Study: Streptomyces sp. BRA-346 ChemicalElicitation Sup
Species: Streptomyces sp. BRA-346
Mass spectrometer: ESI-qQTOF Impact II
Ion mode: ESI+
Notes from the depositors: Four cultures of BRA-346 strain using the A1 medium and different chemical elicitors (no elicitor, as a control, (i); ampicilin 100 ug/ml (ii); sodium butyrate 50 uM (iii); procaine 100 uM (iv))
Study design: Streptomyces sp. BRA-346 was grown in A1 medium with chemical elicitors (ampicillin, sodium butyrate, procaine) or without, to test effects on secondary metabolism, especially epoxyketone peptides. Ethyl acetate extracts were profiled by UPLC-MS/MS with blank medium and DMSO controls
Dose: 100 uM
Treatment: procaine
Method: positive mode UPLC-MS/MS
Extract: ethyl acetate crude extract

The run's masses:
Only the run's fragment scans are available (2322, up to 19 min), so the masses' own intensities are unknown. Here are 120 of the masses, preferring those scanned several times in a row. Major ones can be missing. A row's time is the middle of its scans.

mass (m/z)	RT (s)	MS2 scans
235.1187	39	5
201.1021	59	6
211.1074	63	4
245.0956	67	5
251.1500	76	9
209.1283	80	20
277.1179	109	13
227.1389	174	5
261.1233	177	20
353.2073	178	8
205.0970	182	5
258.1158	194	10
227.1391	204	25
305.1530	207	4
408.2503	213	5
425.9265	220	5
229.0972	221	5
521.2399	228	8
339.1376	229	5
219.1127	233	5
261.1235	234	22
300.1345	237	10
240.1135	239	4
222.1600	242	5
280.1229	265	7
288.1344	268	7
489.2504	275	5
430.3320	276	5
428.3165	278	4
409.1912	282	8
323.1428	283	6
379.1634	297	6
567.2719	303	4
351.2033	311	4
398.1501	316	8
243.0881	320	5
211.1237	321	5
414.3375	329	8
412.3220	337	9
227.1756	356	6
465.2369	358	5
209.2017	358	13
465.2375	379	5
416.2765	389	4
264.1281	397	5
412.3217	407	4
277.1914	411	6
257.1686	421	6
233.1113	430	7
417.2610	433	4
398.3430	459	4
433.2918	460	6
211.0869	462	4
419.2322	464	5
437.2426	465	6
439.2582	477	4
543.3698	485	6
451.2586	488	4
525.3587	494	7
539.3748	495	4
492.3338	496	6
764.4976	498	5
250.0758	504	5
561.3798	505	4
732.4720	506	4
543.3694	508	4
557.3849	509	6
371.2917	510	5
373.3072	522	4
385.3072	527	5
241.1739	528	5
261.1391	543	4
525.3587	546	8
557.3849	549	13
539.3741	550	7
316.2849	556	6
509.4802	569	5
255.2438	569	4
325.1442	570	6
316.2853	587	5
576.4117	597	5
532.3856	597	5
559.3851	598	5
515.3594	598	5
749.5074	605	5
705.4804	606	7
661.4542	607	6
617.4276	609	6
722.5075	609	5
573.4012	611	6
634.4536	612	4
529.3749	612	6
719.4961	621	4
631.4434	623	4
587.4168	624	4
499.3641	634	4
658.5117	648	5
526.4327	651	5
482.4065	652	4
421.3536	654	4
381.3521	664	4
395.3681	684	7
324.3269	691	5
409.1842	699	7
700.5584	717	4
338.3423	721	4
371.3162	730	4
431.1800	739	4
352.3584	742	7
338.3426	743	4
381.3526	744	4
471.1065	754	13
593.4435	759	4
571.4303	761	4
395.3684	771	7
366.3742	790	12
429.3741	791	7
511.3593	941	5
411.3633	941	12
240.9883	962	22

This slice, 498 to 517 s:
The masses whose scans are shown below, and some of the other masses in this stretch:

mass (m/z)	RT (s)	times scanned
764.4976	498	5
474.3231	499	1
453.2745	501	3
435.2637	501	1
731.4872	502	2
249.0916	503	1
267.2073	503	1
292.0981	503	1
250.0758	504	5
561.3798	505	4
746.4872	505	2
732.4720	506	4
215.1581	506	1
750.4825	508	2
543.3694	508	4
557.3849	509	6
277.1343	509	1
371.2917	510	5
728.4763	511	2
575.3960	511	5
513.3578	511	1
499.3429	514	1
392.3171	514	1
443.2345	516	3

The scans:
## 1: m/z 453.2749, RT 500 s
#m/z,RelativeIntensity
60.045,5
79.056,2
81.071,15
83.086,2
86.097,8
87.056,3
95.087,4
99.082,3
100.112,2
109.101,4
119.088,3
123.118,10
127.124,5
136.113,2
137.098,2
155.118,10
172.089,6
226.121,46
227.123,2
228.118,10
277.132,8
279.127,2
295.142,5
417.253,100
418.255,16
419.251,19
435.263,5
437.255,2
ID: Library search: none. Formula: undetermined. Fragments with one fitting formula: 127.124 C7H15N2+, 123.118 C9H15+, 86.097 C5H12N+, 81.071 C6H9+.

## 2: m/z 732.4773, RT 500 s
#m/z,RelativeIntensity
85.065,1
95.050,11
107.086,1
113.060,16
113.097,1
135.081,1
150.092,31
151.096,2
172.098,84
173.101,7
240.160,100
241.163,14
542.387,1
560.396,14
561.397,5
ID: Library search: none. Formula: undetermined. Fragments with one fitting formula: 172.098 C8H14NO3+, 150.092 C9H12NO+, 113.060 C6H9O2+, 95.050 C6H7O+.

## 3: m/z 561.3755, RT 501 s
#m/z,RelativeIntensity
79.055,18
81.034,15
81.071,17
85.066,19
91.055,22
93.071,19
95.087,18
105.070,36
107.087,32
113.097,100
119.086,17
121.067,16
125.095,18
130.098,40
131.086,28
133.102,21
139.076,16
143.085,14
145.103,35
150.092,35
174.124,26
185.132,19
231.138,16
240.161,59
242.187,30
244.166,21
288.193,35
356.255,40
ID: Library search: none. Formula: undetermined. Fragments with one fitting formula: 174.124 C7H16N3O2+, 150.092 C9H12NO+, 139.076 C8H11O2+, 133.102 C10H13+, 131.086 C10H11+, 130.098 C5H12N3O+, 119.086 C9H11+, 113.097 C7H13O+, 105.070 C8H9+, 91.055 C7H7+, 85.066 C5H9O+, 81.071 C6H9+, 81.034 C5H5O+, 79.055 C6H7+. Commonly read as 91.055 (benzyl or tropylium), though other structures fit.

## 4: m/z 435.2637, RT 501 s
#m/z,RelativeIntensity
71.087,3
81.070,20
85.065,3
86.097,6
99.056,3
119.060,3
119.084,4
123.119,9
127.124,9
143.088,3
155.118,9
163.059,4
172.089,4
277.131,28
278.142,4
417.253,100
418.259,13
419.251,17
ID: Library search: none. Ranked ion formulas (unconfirmed): C20H40N2O6P+, score 0.09. Fragments with one fitting formula: 86.097 C5H12N+, 81.070 C6H9+.

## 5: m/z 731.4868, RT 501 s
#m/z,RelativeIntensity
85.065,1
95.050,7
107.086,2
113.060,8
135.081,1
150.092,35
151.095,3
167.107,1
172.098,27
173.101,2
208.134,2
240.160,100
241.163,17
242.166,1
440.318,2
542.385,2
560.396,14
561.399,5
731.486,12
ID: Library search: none. Formula: undetermined. Fragments with one fitting formula: 172.098 C8H14NO3+, 150.092 C9H12NO+, 113.060 C6H9O2+, 95.050 C6H7O+.

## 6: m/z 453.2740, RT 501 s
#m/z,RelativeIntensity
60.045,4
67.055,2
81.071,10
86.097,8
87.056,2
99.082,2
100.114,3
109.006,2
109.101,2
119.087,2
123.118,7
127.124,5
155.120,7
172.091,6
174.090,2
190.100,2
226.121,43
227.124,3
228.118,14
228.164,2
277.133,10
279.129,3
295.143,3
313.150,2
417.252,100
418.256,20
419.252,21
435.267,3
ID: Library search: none. Formula: undetermined. Fragments with one fitting formula: 123.118 C9H15+, 86.097 C5H12N+, 81.071 C6H9+.

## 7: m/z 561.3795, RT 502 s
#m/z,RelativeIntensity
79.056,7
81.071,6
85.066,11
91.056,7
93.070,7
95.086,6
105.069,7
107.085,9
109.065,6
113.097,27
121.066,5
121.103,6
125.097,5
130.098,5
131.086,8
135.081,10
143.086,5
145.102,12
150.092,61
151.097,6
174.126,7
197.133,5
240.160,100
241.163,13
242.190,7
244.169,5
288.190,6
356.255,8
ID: Best ion formula, uncertain: C33H53O7+. This scan alone may not settle the call. Much of the strong signal is not assigned to this ion.

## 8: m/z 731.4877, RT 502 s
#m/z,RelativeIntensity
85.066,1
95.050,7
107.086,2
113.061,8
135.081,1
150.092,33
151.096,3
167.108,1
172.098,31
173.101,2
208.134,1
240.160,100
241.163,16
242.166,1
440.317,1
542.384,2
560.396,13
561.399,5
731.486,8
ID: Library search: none. Formula: undetermined. Fragments with one fitting formula: 172.098 C8H14NO3+, 150.092 C9H12NO+, 113.061 C6H9O2+, 95.050 C6H7O+.

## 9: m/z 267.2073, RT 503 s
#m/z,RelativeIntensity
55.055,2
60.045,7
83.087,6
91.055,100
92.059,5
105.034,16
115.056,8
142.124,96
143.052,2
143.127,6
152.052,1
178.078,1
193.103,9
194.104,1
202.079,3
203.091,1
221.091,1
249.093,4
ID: C15H27N2O2+; most likely C15H26N2O2 as [M+H]+. No structure assigned. Estimated probability 0.74.
Ranked candidates for C15H26N2O2 [M+H]+:
  N-cyclohexyl-N-(cyclohexylcarbamoyl)acetamide, CC(=O)N(C(=O)NC1CCCCC1)C1CCCCC1, p=0.10
  none of these, p=0.90
Fragment ions:
  60.045 C2H6NO+
  83.087 C6H11+
  91.055 C7H7+
  105.034 C7H5O+
  142.124 C8H16NO+

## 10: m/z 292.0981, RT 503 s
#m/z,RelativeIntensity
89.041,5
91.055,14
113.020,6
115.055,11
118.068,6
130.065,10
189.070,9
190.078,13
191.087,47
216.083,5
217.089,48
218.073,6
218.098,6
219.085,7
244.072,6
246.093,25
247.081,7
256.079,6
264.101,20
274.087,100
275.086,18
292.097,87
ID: C18H14NO3+; most likely C18H13NO3 as [M+H]+. No structure assigned. Estimated probability 0.95.
Fragment ions:
  91.055 C7H7+
  115.055 C9H7+
  130.065 C9H8N+
  189.070 C15H9+
  190.078 C15H10+•
  191.087 C15H11+
  217.089 C16H11N+•
  218.098 C16H12N+ (C2H2O3 lost)
  246.093 C17H12NO+ (CH2O2 lost)
  274.087 C18H12NO2+ (H2O lost)
  292.097 precursor

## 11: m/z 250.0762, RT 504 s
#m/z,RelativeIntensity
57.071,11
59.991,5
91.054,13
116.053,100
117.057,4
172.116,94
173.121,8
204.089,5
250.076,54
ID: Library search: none. Formula: undetermined. Fragments with one fitting formula: 91.054 C7H7+, 57.071 C4H9+.

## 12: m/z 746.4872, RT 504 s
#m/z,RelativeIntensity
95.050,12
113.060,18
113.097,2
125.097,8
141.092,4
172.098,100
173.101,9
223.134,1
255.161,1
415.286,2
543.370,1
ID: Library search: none. Ranked ion formulas (unconfirmed): C42H68NO10+, score 0.18. Fragments with one fitting formula: 172.098 C8H14NO3+, 125.097 C8H13O+, 113.060 C6H9O2+, 95.050 C6H7O+.

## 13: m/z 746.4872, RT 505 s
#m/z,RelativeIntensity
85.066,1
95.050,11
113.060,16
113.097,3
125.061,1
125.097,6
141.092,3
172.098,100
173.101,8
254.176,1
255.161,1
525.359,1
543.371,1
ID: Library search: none. Ranked ion formulas (unconfirmed): C42H68NO10+, score 0.17. Fragments with one fitting formula: 172.098 C8H14NO3+, 125.097 C8H13O+, 113.060 C6H9O2+, 95.050 C6H7O+.

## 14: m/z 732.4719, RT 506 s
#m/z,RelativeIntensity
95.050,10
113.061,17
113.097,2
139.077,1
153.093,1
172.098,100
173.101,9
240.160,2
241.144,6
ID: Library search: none. Formula: undetermined. Fragments with one fitting formula: 172.098 C8H14NO3+, 113.061 C6H9O2+, 95.050 C6H7O+.

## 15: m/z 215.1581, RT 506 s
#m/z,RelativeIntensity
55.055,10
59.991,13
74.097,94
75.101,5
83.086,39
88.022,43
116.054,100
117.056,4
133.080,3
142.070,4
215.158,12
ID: [M+H]+ of C11H22N2S, probably 3-cyclohexyl-1,1-diethylthiourea, CCN(CC)C(=S)NC1CCCCC1. Estimated probability 0.76.
Ranked candidates for C11H22N2S [M+H]+:
  3-cyclohexyl-1,1-diethylthiourea, CCN(CC)C(=S)NC1CCCCC1, p=0.76
  none of these, p=0.24
Fragment ions:
  55.055 C4H7+
  59.991 CH2NS+
  74.097 C4H12N+
  83.086 C6H11+
  88.022 C3H6NS+
  116.054 C5H10NS+ (C6H13N lost)
  215.158 precursor

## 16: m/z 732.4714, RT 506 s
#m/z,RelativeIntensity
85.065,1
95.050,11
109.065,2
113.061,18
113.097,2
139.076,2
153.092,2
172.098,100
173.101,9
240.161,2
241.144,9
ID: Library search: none. Formula: undetermined. Fragments with one fitting formula: 172.098 C8H14NO3+, 113.061 C6H9O2+, 95.050 C6H7O+.

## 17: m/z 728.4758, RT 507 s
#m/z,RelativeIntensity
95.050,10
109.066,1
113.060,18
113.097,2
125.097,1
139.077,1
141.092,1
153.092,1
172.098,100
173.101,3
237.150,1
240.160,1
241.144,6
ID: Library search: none. Ranked ion formulas (unconfirmed): C42H66NO9+, score 0.40; C39H70NO9S+, score 0.21; C37H71NNaO9S+, score 0.09. Fragments with one fitting formula: 172.098 C8H14NO3+, 113.060 C6H9O2+, 95.050 C6H7O+.

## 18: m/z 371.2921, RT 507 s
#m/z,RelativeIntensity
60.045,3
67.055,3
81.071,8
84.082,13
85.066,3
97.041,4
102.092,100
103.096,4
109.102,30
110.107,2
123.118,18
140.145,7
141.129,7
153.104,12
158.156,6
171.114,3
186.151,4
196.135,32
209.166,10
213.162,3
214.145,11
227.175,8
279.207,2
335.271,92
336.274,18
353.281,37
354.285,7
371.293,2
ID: C20H39N2O4+; most likely C20H38N2O4 as [M+H]+. No structure assigned. Estimated probability 0.89. Likely class: Carboxylic acids and derivatives.
Fragment ions:
  81.071 C6H9+
  84.082 C5H10N+
  102.092 C5H12NO+
  109.102 C8H13+
  123.118 C9H15+
  140.145 C9H18N+
  141.129 C9H17O+
  153.104 C8H13N2O+
  158.156 C9H20NO+
  196.135 C11H18NO2+
  209.166 C12H21N2O+
  214.145 C11H20NO3+
  335.271 C20H35N2O2+ (2 H2O lost)
  353.281 C20H37N2O3+ (H2O lost)
  371.293 precursor

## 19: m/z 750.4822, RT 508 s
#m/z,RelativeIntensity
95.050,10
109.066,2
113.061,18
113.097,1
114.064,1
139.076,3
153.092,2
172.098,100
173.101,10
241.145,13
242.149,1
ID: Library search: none. Ranked ion formulas (unconfirmed): C38H72NO11S+, score 0.31. Fragments with one fitting formula: 172.098 C8H14NO3+, 113.061 C6H9O2+, 95.050 C6H7O+.

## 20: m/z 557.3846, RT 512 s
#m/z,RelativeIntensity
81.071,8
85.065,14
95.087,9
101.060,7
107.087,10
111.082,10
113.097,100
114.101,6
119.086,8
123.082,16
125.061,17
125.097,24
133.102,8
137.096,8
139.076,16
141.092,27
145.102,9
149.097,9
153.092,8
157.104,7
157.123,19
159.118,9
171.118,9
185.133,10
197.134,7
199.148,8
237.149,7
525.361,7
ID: Composition C34H53O6+; not identified further. Estimated probability 0.93.
Fragment ions:
  81.071 C6H9+
  85.065 C5H9O+
  95.087 C7H11+
  101.060 C5H9O2+
  111.082 C7H11O+
  113.097 C7H13O+
  119.086 C9H11+
  125.061 C7H9O2+
  125.097 C8H13O+
  133.102 C10H13+
  137.096 C9H13O+
  139.076 C8H11O2+
  141.092 C8H13O2+
  145.102 C11H13+
  149.097 C10H13O+
  153.092 C9H13O2+
  157.123 C9H17O2+
  159.118 C12H15+
  171.118 C13H15+
  185.133 C14H17+
  197.134 C15H17+
  199.148 C15H19+
  525.361 C33H49O5+ (CH4O lost)

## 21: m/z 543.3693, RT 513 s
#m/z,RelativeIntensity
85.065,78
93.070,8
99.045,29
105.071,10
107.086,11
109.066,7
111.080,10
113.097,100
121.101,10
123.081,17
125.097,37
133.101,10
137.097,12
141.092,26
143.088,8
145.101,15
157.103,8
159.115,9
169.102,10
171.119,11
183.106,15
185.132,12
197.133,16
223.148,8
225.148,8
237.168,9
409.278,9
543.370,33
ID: Composition C33H51O6+; not identified further. Estimated probability 0.93.
Fragment ions:
  85.065 C5H9O+
  93.070 C7H9+
  99.045 C5H7O2+
  105.071 C8H9+
  107.086 C8H11+
  109.066 C7H9O+
  111.080 C7H11O+
  113.097 C7H13O+
  121.101 C9H13+
  123.081 C8H11O+
  125.097 C8H13O+
  133.101 C10H13+
  137.097 C9H13O+
  141.092 C8H13O2+
  145.101 C11H13+
  157.103 C12H13+
  169.102 C13H13+
  197.133 C15H17+
  543.370 precursor

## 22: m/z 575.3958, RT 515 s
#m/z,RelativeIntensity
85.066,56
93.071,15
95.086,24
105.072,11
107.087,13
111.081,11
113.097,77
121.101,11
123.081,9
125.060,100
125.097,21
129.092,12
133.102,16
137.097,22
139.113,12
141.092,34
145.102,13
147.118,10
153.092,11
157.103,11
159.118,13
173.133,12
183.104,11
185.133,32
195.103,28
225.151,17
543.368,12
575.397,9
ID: Best ion formula, uncertain: C34H55O7+. Estimated probability 0.79.
Fragment ions:
  85.066 C5H9O+
  93.071 C7H9+
  95.086 C7H11+
  107.087 C8H11+
  111.081 C7H11O+
  113.097 C7H13O+
  121.101 C9H13+
  123.081 C8H11O+
  125.060 C7H9O2+
  125.097 C8H13O+
  129.092 C7H13O2+
  133.102 C10H13+
  137.097 C9H13O+
  139.113 C9H15O+
  141.092 C8H13O2+
  145.102 C11H13+
  147.118 C11H15+
  153.092 C9H13O2+
  157.103 C12H13+
  159.118 C12H15+
  173.133 C13H17+
  185.133 C14H17+
  195.103 C11H15O3+
  225.151 C13H21O3+
  575.397 precursor

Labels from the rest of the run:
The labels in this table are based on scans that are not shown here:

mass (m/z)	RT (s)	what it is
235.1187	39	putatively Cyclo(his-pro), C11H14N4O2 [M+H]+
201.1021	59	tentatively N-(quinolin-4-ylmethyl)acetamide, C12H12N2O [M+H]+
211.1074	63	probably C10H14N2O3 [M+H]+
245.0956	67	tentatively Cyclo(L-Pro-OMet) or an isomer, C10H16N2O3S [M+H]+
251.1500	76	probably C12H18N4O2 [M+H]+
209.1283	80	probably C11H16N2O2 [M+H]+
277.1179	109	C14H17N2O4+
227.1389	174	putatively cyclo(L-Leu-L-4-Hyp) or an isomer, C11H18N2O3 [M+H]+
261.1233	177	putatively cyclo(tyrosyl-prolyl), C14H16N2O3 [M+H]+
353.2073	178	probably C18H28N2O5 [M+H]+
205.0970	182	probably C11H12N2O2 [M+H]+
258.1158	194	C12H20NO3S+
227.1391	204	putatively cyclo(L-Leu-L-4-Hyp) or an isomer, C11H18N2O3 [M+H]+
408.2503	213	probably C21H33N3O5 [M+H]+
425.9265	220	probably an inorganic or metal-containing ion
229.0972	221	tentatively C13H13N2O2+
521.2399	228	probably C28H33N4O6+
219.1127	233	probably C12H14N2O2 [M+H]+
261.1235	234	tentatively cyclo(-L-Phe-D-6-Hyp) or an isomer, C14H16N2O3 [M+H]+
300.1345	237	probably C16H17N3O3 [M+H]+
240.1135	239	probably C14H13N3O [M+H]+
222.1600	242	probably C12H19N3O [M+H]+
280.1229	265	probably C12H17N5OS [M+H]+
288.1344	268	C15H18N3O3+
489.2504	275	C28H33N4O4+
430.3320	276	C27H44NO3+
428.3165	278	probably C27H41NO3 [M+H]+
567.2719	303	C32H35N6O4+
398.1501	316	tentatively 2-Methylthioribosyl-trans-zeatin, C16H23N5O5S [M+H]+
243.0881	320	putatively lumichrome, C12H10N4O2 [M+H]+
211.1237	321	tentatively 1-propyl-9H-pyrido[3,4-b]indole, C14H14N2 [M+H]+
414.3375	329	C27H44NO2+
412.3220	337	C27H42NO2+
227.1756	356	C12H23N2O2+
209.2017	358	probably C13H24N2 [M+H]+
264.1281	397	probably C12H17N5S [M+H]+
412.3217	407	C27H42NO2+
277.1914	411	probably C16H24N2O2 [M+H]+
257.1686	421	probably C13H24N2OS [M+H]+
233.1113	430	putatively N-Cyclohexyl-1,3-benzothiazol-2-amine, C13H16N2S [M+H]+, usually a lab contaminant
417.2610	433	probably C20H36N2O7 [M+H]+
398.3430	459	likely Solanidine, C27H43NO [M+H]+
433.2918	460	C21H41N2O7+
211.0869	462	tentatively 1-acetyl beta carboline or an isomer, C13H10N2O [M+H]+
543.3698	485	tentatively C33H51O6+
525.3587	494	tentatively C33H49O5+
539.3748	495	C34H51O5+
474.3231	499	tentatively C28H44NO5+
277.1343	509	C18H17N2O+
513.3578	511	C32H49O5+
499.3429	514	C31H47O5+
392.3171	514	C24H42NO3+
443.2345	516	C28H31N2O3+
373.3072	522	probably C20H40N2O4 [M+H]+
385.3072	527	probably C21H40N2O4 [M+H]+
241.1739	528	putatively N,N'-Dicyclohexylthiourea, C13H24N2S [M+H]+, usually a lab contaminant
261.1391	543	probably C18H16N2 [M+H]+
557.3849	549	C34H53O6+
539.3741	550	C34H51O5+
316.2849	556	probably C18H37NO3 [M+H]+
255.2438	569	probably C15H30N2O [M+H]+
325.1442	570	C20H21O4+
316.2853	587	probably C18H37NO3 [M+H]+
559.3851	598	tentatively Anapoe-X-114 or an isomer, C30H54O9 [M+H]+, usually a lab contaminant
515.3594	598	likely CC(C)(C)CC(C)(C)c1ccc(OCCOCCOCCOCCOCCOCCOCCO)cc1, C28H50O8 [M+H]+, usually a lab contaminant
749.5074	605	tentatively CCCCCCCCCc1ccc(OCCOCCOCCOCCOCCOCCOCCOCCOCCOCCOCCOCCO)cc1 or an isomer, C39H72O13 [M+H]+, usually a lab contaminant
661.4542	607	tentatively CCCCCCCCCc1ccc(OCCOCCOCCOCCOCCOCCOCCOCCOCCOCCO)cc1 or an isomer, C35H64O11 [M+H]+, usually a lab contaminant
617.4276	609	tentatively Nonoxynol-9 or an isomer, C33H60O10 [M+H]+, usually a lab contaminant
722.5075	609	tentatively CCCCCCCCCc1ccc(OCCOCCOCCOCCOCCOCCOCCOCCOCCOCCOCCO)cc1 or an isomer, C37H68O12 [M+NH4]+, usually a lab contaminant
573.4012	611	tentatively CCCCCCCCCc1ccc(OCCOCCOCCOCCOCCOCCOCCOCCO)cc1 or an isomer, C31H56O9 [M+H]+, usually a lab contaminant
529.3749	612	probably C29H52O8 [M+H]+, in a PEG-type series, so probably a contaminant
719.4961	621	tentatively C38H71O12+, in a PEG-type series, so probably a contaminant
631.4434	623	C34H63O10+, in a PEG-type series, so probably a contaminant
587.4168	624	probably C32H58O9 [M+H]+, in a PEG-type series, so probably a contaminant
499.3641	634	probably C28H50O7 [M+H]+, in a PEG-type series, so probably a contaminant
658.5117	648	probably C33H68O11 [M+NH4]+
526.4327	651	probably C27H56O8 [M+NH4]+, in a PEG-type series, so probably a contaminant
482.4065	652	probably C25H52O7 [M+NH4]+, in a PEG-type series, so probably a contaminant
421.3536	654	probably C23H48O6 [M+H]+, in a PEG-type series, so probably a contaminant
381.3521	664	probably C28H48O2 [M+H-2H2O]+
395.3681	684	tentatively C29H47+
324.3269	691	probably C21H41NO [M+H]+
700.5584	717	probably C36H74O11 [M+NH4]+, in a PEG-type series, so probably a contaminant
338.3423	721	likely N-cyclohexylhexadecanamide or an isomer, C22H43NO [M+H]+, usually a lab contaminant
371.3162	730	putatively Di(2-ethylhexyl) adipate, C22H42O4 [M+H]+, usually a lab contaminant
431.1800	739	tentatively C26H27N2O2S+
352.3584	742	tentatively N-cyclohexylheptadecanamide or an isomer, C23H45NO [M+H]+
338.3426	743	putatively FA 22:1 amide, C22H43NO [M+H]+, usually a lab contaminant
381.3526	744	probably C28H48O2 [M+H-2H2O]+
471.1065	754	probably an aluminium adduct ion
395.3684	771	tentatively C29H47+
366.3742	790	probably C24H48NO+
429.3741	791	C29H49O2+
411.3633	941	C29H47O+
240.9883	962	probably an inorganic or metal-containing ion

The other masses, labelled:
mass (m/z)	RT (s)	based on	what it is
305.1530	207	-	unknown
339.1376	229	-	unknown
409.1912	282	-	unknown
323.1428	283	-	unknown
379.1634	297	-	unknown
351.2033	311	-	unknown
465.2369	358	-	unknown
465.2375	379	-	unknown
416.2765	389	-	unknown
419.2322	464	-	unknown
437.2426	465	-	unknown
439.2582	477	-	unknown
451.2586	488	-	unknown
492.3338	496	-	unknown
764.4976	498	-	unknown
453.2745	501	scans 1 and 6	unknown
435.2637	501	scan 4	unknown
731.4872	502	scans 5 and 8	unknown
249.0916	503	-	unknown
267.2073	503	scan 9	probably C15H26N2O2 [M+H]+
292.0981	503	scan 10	probably C18H13NO3 [M+H]+
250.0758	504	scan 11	unknown
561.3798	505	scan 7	tentatively C33H53O7+ (the spectrum may be mixed)
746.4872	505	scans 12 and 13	unknown
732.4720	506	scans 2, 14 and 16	unknown
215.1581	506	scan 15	likely 3-cyclohexyl-1,1-diethylthiourea, C11H22N2S [M+H]+, usually a lab contaminant
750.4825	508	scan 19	unknown
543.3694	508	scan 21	C33H51O6+
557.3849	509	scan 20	C34H53O6+
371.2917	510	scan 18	probably C20H38N2O4 [M+H]+
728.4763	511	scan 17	unknown
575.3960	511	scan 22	tentatively C34H55O7+
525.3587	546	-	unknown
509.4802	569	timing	probably [2M+H]+ of the molecule that gives 255.2438 (C15H30N2O)
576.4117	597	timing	probably [M+NH4]+ of the molecule that gives 559.3851 (tentatively Anapoe-X-114 or an isomer), usually a lab contaminant
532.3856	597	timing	probably [M+NH4]+ of the molecule that gives 515.3594 (C28H50O8), usually a lab contaminant
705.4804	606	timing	probably [M+H]+ of the molecule that gives 722.5075 (C37H68O12), usually a lab contaminant
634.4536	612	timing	probably [M+NH4]+ of the molecule that gives 617.4276 (tentatively Nonoxynol-9 or an isomer), usually a lab contaminant
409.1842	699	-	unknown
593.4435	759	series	likely a PEG-type polymer or detergent, in a series with steps of C2H4O
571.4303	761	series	likely a PEG-type polymer or detergent, in a series with steps of C2H4O
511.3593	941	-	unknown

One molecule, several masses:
- At 569 s, 2 masses probably come from one molecule, C15H30N2O: 255.2438 [M+H]+ and 509.4802 [2M+H]+.
- At 598 s, 2 masses probably come from one molecule, tentatively Anapoe-X-114 or an isomer (C30H54O9), usually a lab contaminant: 559.3851 [M+H]+ and 576.4117 [M+NH4]+.
- At 598 s, 2 masses probably come from one molecule, likely CC(C)(C)CC(C)(C)c1ccc(OCCOCCOCCOCCOCCOCCOCCO)cc1 (C28H50O8), usually a lab contaminant: 515.3594 [M+H]+ and 532.3856 [M+NH4]+.
- At 609 s, 2 masses probably come from one molecule, tentatively Nonoxynol-9 or an isomer (C33H60O10), usually a lab contaminant: 617.4276 [M+H]+ and 634.4536 [M+NH4]+.
- At 609 s, 2 masses probably come from one molecule, tentatively CCCCCCCCCc1ccc(OCCOCCOCCOCCOCCOCCOCCOCCOCCOCCOCCO)cc1 or an isomer (C37H68O12), usually a lab contaminant: 722.5075 [M+NH4]+ and 705.4804 [M+H]+.